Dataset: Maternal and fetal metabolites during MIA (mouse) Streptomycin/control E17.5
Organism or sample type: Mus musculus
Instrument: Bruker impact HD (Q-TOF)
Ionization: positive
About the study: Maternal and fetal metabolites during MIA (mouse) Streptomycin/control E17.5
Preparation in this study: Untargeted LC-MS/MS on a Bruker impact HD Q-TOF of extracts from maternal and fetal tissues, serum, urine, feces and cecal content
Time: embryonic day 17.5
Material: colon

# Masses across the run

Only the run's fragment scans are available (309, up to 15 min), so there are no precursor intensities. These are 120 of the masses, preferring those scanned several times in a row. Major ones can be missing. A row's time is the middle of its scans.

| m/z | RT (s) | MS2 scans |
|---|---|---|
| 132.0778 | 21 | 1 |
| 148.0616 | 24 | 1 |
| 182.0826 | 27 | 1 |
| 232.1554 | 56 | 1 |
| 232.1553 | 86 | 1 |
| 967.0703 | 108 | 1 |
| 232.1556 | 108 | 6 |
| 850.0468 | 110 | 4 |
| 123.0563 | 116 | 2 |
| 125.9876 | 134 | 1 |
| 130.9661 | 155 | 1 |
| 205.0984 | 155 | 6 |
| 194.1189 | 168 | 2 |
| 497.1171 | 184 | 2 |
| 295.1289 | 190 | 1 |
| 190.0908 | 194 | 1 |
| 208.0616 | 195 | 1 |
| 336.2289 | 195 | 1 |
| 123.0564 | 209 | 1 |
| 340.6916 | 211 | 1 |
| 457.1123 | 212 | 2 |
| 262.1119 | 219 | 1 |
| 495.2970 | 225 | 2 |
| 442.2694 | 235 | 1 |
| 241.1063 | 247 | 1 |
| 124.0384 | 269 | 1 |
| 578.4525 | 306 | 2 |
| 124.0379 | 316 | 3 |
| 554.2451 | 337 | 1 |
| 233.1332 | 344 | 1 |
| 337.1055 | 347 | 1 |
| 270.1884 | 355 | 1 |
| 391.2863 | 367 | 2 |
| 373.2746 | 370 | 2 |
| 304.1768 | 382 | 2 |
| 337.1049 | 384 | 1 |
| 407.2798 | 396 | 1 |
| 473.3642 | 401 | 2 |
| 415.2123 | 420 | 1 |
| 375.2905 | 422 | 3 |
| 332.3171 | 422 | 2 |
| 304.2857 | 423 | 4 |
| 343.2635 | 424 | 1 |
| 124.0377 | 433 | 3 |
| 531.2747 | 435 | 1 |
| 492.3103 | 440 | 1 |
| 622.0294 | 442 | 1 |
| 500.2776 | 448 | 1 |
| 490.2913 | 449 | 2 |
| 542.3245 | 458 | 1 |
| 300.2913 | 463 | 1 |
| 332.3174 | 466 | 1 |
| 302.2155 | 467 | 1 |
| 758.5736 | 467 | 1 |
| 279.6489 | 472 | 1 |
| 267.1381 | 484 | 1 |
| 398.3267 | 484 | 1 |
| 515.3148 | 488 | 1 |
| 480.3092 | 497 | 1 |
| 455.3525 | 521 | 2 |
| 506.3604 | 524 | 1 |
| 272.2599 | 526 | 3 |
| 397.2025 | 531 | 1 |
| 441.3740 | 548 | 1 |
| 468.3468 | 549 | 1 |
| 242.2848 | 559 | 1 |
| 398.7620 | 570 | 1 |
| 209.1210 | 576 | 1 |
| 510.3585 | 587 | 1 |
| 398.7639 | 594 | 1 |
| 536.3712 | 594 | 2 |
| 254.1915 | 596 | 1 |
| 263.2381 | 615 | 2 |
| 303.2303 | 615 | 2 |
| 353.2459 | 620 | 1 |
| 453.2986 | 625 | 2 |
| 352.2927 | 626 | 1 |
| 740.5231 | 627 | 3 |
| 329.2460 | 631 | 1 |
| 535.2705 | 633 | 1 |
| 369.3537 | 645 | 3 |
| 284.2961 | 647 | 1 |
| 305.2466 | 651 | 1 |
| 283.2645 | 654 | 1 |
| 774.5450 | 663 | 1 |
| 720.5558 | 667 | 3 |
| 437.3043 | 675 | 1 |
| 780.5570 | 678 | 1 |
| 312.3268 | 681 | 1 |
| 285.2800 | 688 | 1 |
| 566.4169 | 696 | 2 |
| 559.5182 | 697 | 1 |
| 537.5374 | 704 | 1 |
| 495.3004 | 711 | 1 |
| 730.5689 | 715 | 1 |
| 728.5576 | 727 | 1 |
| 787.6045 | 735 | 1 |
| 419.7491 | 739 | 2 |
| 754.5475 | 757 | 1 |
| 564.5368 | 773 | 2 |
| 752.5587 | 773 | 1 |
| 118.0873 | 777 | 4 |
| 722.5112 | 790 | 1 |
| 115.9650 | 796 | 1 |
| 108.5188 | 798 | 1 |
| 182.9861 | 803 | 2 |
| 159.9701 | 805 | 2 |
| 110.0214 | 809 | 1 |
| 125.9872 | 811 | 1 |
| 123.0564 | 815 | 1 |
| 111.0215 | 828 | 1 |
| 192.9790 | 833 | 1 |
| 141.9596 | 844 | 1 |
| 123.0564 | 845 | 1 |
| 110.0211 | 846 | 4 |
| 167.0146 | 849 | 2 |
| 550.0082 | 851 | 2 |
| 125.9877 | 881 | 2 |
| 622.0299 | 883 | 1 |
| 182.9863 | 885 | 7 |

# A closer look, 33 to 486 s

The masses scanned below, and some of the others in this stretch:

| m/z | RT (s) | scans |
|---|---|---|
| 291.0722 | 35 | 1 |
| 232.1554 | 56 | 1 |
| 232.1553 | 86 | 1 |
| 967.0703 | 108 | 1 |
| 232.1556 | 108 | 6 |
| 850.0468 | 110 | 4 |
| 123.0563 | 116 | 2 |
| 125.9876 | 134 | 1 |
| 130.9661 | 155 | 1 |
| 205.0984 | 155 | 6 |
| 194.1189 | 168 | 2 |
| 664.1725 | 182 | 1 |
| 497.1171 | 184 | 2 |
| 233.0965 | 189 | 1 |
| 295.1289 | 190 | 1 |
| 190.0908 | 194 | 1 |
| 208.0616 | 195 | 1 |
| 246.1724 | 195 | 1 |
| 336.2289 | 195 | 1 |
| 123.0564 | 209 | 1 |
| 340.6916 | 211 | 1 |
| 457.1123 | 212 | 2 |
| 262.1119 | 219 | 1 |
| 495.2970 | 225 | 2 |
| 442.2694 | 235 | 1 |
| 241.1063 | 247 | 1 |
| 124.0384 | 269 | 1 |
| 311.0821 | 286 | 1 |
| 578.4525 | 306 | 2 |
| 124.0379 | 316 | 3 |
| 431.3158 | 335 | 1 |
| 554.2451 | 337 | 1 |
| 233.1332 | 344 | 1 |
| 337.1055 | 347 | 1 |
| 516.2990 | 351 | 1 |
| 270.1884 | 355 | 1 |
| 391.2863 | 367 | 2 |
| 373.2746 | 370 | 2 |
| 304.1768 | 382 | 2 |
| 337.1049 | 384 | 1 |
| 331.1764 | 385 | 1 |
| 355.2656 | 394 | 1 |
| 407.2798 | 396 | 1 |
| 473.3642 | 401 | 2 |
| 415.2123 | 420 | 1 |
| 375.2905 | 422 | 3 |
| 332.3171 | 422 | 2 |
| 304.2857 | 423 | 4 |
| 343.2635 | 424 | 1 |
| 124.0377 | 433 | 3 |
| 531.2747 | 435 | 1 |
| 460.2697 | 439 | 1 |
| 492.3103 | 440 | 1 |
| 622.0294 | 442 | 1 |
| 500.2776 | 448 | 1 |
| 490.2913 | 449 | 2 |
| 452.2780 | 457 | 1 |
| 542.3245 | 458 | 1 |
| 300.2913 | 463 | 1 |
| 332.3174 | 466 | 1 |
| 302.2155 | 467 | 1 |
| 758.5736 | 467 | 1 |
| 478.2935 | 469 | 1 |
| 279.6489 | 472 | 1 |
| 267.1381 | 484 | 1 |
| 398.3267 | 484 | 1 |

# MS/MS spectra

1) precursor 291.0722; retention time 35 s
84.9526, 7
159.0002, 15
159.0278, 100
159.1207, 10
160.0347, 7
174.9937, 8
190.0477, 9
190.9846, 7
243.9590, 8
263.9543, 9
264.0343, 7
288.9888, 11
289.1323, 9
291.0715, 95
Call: Likely Inosine, O=c1nc[nH]c2c1ncn2C1OC(CO)C(O)C1O (C10H12N4O5, [M+Na]+). This ion alone may not settle the call.
Annotated peaks: m/z 159.0278 C5H4N4NaO+; m/z 291.0715 C10H12N4NaO5+ (precursor)

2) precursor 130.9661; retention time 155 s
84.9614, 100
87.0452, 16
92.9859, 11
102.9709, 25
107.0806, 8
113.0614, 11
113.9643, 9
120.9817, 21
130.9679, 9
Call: Reads as inorganic or metal-containing ion.

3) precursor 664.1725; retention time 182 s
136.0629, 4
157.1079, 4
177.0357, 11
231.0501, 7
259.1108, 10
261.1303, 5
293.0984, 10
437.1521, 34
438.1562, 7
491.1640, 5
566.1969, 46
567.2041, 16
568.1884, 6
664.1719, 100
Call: Neutral losses: H3PO4 to 566.1969.

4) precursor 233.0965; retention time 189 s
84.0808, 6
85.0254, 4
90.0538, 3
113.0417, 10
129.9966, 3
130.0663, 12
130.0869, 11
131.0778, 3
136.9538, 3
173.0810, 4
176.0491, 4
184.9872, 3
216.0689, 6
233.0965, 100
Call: Best ion formula, uncertain: C9H17N2O3S+. This scan alone may not settle the call.
Annotated peaks: m/z 84.0808 C5H10N+; m/z 113.0417 C6H9S+; m/z 129.9966 C4H4NO2S+; m/z 130.0663 C9H8N+; m/z 130.0869 C6H12NO2+; m/z 216.0689 C9H14NO3S+ loss of NH3; m/z 233.0965 C9H17N2O3S+ (precursor)

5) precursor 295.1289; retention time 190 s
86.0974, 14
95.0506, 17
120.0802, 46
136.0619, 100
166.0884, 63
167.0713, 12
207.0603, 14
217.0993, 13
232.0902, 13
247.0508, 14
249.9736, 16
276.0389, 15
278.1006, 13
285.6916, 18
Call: [M+H]+ of C14H18N2O5; a weak lead is Glutamylphenylalanine, NC(CCC(=O)NC(Cc1ccccc1)C(=O)O)C(=O)O or something close to it.

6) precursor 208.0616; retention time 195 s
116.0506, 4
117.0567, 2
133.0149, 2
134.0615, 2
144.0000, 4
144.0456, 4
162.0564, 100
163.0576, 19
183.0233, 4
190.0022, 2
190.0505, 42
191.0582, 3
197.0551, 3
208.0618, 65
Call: Ion C10H10NO4+, likely [M+H]+ of C10H9NO4; structure open.
Annotated peaks: m/z 116.0506 C8H6N+ loss of C2H4O4; m/z 144.0456 C9H6NO+ loss of CH2O2 + H2O; m/z 162.0564 C9H8NO2+ loss of CH2O2; m/z 190.0505 C10H8NO3+ loss of H2O; m/z 208.0618 C10H10NO4+ (precursor)
Chance of each structure for C10H9NO4 [M+H]+: 2-(6-hydroxy-2-oxo-1,3-dihydroindol-3-yl)acetic acid, O=C(O)CC1C(=O)Nc2cc(O)ccc21, p=0.08; 2-(7-hydroxy-2-oxo-1,3-dihydroindol-3-yl)acetic acid, O=C(O)CC1C(=O)Nc2c(O)cccc21, p=0.07; 2-(5-hydroxy-2-oxo-1,3-dihydroindol-3-yl)acetic acid, O=C(O)CC1C(=O)Nc2ccc(O)cc21 (in silico), p=0.05; not listed, p=0.80

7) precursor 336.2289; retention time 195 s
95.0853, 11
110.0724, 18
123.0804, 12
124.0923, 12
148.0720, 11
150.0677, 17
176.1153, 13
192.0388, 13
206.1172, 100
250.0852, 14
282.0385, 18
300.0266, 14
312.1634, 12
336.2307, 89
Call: Formula candidates: C18H30N3O3+, score 0.09.

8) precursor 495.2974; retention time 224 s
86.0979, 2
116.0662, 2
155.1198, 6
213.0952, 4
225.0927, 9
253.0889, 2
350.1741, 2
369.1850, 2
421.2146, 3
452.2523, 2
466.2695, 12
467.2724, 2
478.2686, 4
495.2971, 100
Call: Ion C28H39N4O4+, likely [M+H]+ of C28H38N4O4; structure open.
Annotated peaks: m/z 86.0979 C5H12N+; m/z 225.0927 C15H13O2+; m/z 350.1741 C22H24NO3+; m/z 369.1850 C26H25O2+; m/z 421.2146 C25H29N2O4+ loss of C3H10N2; m/z 452.2523 C26H34N3O4+ loss of C2H5N; m/z 466.2695 C27H36N3O4+ loss of CH3N; m/z 478.2686 C28H36N3O4+ loss of NH3; m/z 495.2971 C28H39N4O4+ (precursor)
Chance of each structure for C28H38N4O4 [M+H]+: O=C1CC2NCCCNCCCCN(CCCN1)C(=O)CCc1ccc(O)c(c1)Oc1ccc2cc1 (in silico), p=0.08; O=C1CC2NCCCNCCCCN(CCCN1)C(=O)C(Cc1ccc(O)cc1)c1cc2ccc1O (in silico), p=0.03; not listed, p=0.89

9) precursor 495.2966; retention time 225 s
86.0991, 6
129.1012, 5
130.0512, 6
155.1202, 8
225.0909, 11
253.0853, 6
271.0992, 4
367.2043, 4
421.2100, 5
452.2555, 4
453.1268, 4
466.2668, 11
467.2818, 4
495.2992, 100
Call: Ion C28H39N4O4+, likely [M+H]+ of C28H38N4O4; structure open. This scan alone may not settle the call.
Annotated peaks: m/z 129.1012 C6H13N2O+; m/z 130.0512 C5H8NO3+; m/z 225.0909 C15H13O2+; m/z 421.2100 C25H29N2O4+ loss of C3H10N2; m/z 452.2555 C26H34N3O4+ loss of C2H5N; m/z 495.2992 C28H39N4O4+ (precursor)

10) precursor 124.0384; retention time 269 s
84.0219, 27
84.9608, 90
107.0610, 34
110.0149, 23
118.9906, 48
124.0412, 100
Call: Best ion formula, uncertain: C6H6NO2+. This scan alone may not settle the call.

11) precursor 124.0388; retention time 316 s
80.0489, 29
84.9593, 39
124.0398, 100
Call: Ion C6H6NO2+, likely [M+H]+ of C6H5NO2; structure open.

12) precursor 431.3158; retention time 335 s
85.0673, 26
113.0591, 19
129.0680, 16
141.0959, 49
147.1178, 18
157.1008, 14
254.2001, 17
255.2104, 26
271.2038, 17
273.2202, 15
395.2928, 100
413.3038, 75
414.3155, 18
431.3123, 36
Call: Composition C27H43O4+; not identified further.
Annotated peaks: m/z 113.0591 C6H9O2+; m/z 147.1178 C11H15+; m/z 157.1008 C12H13+; m/z 255.2104 C19H27+; m/z 273.2202 C19H29O+; m/z 395.2928 C27H39O2+ loss of 2 H2O; m/z 413.3038 C27H41O3+ loss of H2O; m/z 431.3123 C27H43O4+ (precursor)

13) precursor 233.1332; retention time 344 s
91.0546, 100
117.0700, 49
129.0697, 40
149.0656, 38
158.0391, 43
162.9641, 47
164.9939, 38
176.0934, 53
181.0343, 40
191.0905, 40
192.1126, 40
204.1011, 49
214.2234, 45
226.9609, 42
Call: Unassigned.

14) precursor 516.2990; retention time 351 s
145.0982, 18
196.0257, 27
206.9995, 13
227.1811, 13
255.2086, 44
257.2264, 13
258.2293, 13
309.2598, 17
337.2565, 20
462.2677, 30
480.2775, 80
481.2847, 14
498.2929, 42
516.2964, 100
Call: Ion C26H46NO7S+, likely [M+H]+ of C26H45NO7S; structure open.
Annotated peaks: m/z 196.0257 C8H6NO5+; m/z 227.1811 C17H23+; m/z 257.2264 C19H29+; m/z 462.2677 C26H40NO4S+ loss of 3 H2O; m/z 480.2775 C26H42NO5S+ loss of 2 H2O; m/z 498.2929 C26H44NO6S+ loss of H2O; m/z 516.2964 C26H46NO7S+ (precursor)

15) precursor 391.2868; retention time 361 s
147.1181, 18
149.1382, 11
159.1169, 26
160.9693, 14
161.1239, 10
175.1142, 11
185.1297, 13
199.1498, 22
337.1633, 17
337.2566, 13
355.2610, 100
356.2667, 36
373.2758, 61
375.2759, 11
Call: Ion C24H39O4+, likely [M+H]+ of C24H38O4; structure open.
Annotated peaks: m/z 147.1181 C11H15+; m/z 159.1169 C12H15+; m/z 199.1498 C15H19+; m/z 355.2610 C24H35O2+ loss of 2 H2O; m/z 373.2758 C24H37O3+ loss of H2O

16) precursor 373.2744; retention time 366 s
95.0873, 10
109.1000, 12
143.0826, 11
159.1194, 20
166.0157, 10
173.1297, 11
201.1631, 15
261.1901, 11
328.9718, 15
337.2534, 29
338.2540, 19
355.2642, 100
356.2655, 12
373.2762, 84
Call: Comes out with scan 15, and the two masses fit one molecule, C24H38O4, as [M+H]+ there and [M+H-H2O]+ here. So this ion is probably C24H37O3+.
Annotated peaks: m/z 201.1631 C15H21+; m/z 337.2534 C24H33O+ loss of 2 H2O; m/z 355.2642 C24H35O2+ loss of H2O; m/z 373.2762 C24H37O3+ (precursor)

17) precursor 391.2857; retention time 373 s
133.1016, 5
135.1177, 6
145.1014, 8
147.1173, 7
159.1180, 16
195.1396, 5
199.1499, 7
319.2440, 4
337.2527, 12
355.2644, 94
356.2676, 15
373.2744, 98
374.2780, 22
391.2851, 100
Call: Composition C24H39O4+; not identified further. Class: Steroids and steroid derivatives.
Annotated peaks: m/z 133.1016 C10H13+; m/z 135.1177 C10H15+; m/z 145.1014 C11H13+; m/z 147.1173 C11H15+; m/z 159.1180 C12H15+; m/z 195.1396 C12H19O2+; m/z 199.1499 C15H19+; m/z 319.2440 C24H31+; m/z 337.2527 C24H33O+ loss of 3 H2O; m/z 355.2644 C24H35O2+ loss of 2 H2O; m/z 373.2744 C24H37O3+ loss of H2O; m/z 391.2851 C24H39O4+ (precursor)

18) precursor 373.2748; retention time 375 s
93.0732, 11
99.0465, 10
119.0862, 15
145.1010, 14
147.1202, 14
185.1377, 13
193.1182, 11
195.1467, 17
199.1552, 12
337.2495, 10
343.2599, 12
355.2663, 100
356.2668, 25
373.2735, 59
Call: This mass peaks at the same time as that of scan 15, and together they fit one molecule, C24H38O4, as [M+H]+ there and [M+H-H2O]+ here. The ion is then C24H37O3+.

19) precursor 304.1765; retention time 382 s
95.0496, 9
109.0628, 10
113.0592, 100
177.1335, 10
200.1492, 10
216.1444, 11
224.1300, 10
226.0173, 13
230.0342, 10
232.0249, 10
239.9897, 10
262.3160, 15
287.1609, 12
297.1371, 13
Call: Composition C14H26NO6+; not identified further. This scan alone may not settle the call.

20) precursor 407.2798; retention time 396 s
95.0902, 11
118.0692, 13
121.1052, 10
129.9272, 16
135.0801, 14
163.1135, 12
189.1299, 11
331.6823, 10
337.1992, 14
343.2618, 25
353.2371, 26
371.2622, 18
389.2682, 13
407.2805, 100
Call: Best ion formula, uncertain: C24H39O5+.

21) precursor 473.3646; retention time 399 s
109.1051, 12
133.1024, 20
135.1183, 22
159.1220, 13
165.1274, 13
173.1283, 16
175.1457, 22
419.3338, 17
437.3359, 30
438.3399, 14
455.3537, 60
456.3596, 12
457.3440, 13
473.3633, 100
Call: Composition C30H49O4+; not identified further.

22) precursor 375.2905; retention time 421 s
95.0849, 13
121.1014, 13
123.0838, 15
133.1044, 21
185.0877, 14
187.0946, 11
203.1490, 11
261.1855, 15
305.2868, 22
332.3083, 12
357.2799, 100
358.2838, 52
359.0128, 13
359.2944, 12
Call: Composition C24H39O3+; not identified further.

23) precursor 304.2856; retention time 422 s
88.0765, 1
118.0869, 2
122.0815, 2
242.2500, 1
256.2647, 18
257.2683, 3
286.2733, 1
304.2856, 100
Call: [M+H]+ of C17H37NO3; a weak lead is N,N-bis(2-hydroxyethyl)tridecan-1-amine oxide, CCCCCCCCCCCCC[N+]([O-])(CCO)CCO or something close to it.
Annotated peaks: m/z 118.0869 C5H12NO2+; m/z 122.0815 C4H12NO3+; m/z 256.2647 C16H34NO+ loss of CH4O2; m/z 286.2733 C17H36NO2+ loss of H2O; m/z 304.2856 C17H38NO3+ (precursor)
Chance of each structure for C17H37NO3 [M+H]+: N,N-bis(2-hydroxyethyl)tridecan-1-amine oxide, CCCCCCCCCCCCC[N+]([O-])(CCO)CCO, p=0.40; not listed, p=0.60

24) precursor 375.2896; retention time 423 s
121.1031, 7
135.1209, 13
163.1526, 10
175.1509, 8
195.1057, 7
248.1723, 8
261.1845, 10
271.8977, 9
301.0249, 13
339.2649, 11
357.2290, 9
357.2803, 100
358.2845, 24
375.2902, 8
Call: Composition C24H39O3+; not identified further.
Annotated peaks: m/z 261.1845 C17H25O2+; m/z 357.2803 C24H37O2+ loss of H2O; m/z 375.2902 C24H39O3+ (precursor)

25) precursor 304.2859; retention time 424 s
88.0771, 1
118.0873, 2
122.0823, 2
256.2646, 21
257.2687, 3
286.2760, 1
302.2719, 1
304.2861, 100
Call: [M+H]+ of C17H37NO3; a weak lead is N,N-bis(2-hydroxyethyl)tridecan-1-amine oxide, CCCCCCCCCCCCC[N+]([O-])(CCO)CCO or something close to it.
Annotated peaks: m/z 118.0873 C5H12NO2+; m/z 122.0823 C4H12NO3+; m/z 256.2646 C16H34NO+ loss of CH4O2; m/z 286.2760 C17H36NO2+ loss of H2O; m/z 304.2861 C17H38NO3+ (precursor)
Chance of each structure for C17H37NO3 [M+H]+: N,N-bis(2-hydroxyethyl)tridecan-1-amine oxide, CCCCCCCCCCCCC[N+]([O-])(CCO)CCO, p=0.40; not listed, p=0.60

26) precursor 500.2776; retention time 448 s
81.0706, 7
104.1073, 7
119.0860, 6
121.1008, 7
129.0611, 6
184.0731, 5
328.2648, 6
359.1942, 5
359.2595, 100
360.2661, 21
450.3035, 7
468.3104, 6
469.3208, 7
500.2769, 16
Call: Composition C25H43NO7P+; not identified further.
Annotated peaks: m/z 81.0706 C6H9+; m/z 104.1073 C5H14NO+; m/z 119.0860 C9H11+; m/z 121.1008 C9H13+; m/z 184.0731 C5H15NO4P+; m/z 328.2648 C22H34NO+; m/z 359.2595 C23H35O3+; m/z 360.2661 C19H39NO3P+; m/z 500.2769 C25H43NO7P+ (precursor)

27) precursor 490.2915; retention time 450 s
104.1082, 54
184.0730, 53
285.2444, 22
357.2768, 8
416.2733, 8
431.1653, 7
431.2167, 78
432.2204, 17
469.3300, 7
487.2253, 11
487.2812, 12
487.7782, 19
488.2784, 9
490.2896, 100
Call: Likely the lipid LPC 14:0 (C22H46NO7P, [M+Na]+).
Annotated peaks: m/z 104.1082 C5H14NO+; m/z 285.2444 C17H33O3+; m/z 431.2167 C19H37NaO7P+ loss of C3H9N; m/z 490.2896 C22H46NNaO7P+ (precursor)

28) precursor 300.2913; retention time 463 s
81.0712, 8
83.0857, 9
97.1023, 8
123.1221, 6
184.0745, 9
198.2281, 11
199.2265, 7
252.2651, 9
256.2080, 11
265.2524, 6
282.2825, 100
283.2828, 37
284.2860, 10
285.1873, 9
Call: Composition C18H38NO2+; not identified further.

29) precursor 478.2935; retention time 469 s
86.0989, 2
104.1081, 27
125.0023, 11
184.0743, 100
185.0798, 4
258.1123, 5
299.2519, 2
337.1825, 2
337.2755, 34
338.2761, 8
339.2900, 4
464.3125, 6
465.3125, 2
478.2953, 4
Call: Composition C23H45NO7P+; not identified further.
Annotated peaks: m/z 104.1081 C5H14NO+; m/z 184.0743 C5H15NO4P+; m/z 337.2755 C21H37O3+; m/z 478.2953 C23H45NO7P+ (precursor)

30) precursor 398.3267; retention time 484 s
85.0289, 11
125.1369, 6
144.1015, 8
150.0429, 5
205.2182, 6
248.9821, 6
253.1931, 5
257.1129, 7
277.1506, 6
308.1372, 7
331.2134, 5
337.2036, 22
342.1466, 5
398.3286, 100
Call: Composition C23H44NO4+; not identified further. This scan alone may not settle the call.

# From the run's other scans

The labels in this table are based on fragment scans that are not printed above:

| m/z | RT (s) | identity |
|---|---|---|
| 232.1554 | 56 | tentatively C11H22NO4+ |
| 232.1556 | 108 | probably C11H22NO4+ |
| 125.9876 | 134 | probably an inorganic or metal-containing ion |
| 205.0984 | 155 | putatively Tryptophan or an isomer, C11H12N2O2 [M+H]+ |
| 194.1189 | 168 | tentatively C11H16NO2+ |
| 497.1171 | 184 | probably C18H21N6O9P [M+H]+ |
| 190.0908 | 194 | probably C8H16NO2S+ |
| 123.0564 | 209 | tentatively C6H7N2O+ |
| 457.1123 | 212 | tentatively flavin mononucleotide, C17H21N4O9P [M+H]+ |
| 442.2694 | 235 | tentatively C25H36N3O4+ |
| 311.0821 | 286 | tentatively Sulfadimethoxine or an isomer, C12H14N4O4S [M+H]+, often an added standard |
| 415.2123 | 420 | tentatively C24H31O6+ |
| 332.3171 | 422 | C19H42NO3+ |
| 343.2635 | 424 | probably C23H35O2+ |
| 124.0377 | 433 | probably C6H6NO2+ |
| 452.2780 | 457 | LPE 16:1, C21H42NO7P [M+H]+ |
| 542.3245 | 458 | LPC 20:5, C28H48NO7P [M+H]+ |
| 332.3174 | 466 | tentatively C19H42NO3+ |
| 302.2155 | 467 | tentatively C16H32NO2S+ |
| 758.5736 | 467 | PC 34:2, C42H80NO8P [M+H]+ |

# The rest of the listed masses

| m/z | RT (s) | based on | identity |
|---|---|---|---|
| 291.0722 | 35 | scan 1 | likely Inosine, C10H12N4O5 [M+Na]+ |
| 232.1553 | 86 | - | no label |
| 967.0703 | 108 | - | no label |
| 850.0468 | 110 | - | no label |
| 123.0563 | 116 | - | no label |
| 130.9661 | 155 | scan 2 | probably an inorganic or metal-containing ion |
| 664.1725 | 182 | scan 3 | no label |
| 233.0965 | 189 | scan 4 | tentatively C9H17N2O3S+ |
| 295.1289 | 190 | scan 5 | tentatively Glutamylphenylalanine or an isomer, C14H18N2O5 [M+H]+ |
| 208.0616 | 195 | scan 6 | probably C10H9NO4 [M+H]+ |
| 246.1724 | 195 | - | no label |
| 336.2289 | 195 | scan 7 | no label |
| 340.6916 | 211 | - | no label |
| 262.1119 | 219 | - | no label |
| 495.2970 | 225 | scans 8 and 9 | probably C28H38N4O4 [M+H]+ |
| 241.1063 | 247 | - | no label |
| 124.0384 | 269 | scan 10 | tentatively C6H6NO2+ |
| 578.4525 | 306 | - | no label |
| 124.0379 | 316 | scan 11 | probably C6H5NO2 [M+H]+ |
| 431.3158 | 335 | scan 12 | C27H43O4+ |
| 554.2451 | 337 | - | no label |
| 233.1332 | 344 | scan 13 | no label |
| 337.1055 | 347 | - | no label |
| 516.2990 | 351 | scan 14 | probably C26H45NO7S [M+H]+ |
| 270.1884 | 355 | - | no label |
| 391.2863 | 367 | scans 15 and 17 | probably C24H38O4 [M+H]+ |
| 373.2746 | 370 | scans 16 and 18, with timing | probably [M+H-H2O]+ of the molecule that gives 391.2863 (C24H38O4) |
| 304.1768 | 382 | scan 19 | probably C14H26NO6+ |
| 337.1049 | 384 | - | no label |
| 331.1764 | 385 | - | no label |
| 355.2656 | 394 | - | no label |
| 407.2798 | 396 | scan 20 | tentatively C24H39O5+ |
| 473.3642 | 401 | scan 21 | probably C30H49O4+ |
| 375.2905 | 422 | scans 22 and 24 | probably C24H39O3+ |
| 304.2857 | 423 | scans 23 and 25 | tentatively N,N-bis(2-hydroxyethyl)tridecan-1-amine oxide or an isomer, C17H37NO3 [M+H]+, usually a lab contaminant |
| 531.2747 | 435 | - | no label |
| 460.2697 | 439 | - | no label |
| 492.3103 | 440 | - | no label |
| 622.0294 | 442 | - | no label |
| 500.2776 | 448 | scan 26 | C25H43NO7P+ |
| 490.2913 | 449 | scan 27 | likely LPC 14:0, C22H46NO7P [M+Na]+ |
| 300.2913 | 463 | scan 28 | probably C18H38NO2+ |
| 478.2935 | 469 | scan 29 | C23H45NO7P+ |
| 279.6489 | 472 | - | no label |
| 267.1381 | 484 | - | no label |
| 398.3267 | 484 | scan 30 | probably C23H44NO4+ |

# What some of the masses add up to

- At 367 s, 2 masses probably come from one molecule, C24H38O4: 391.2863 [M+H]+ and 373.2746 [M+H-H2O]+.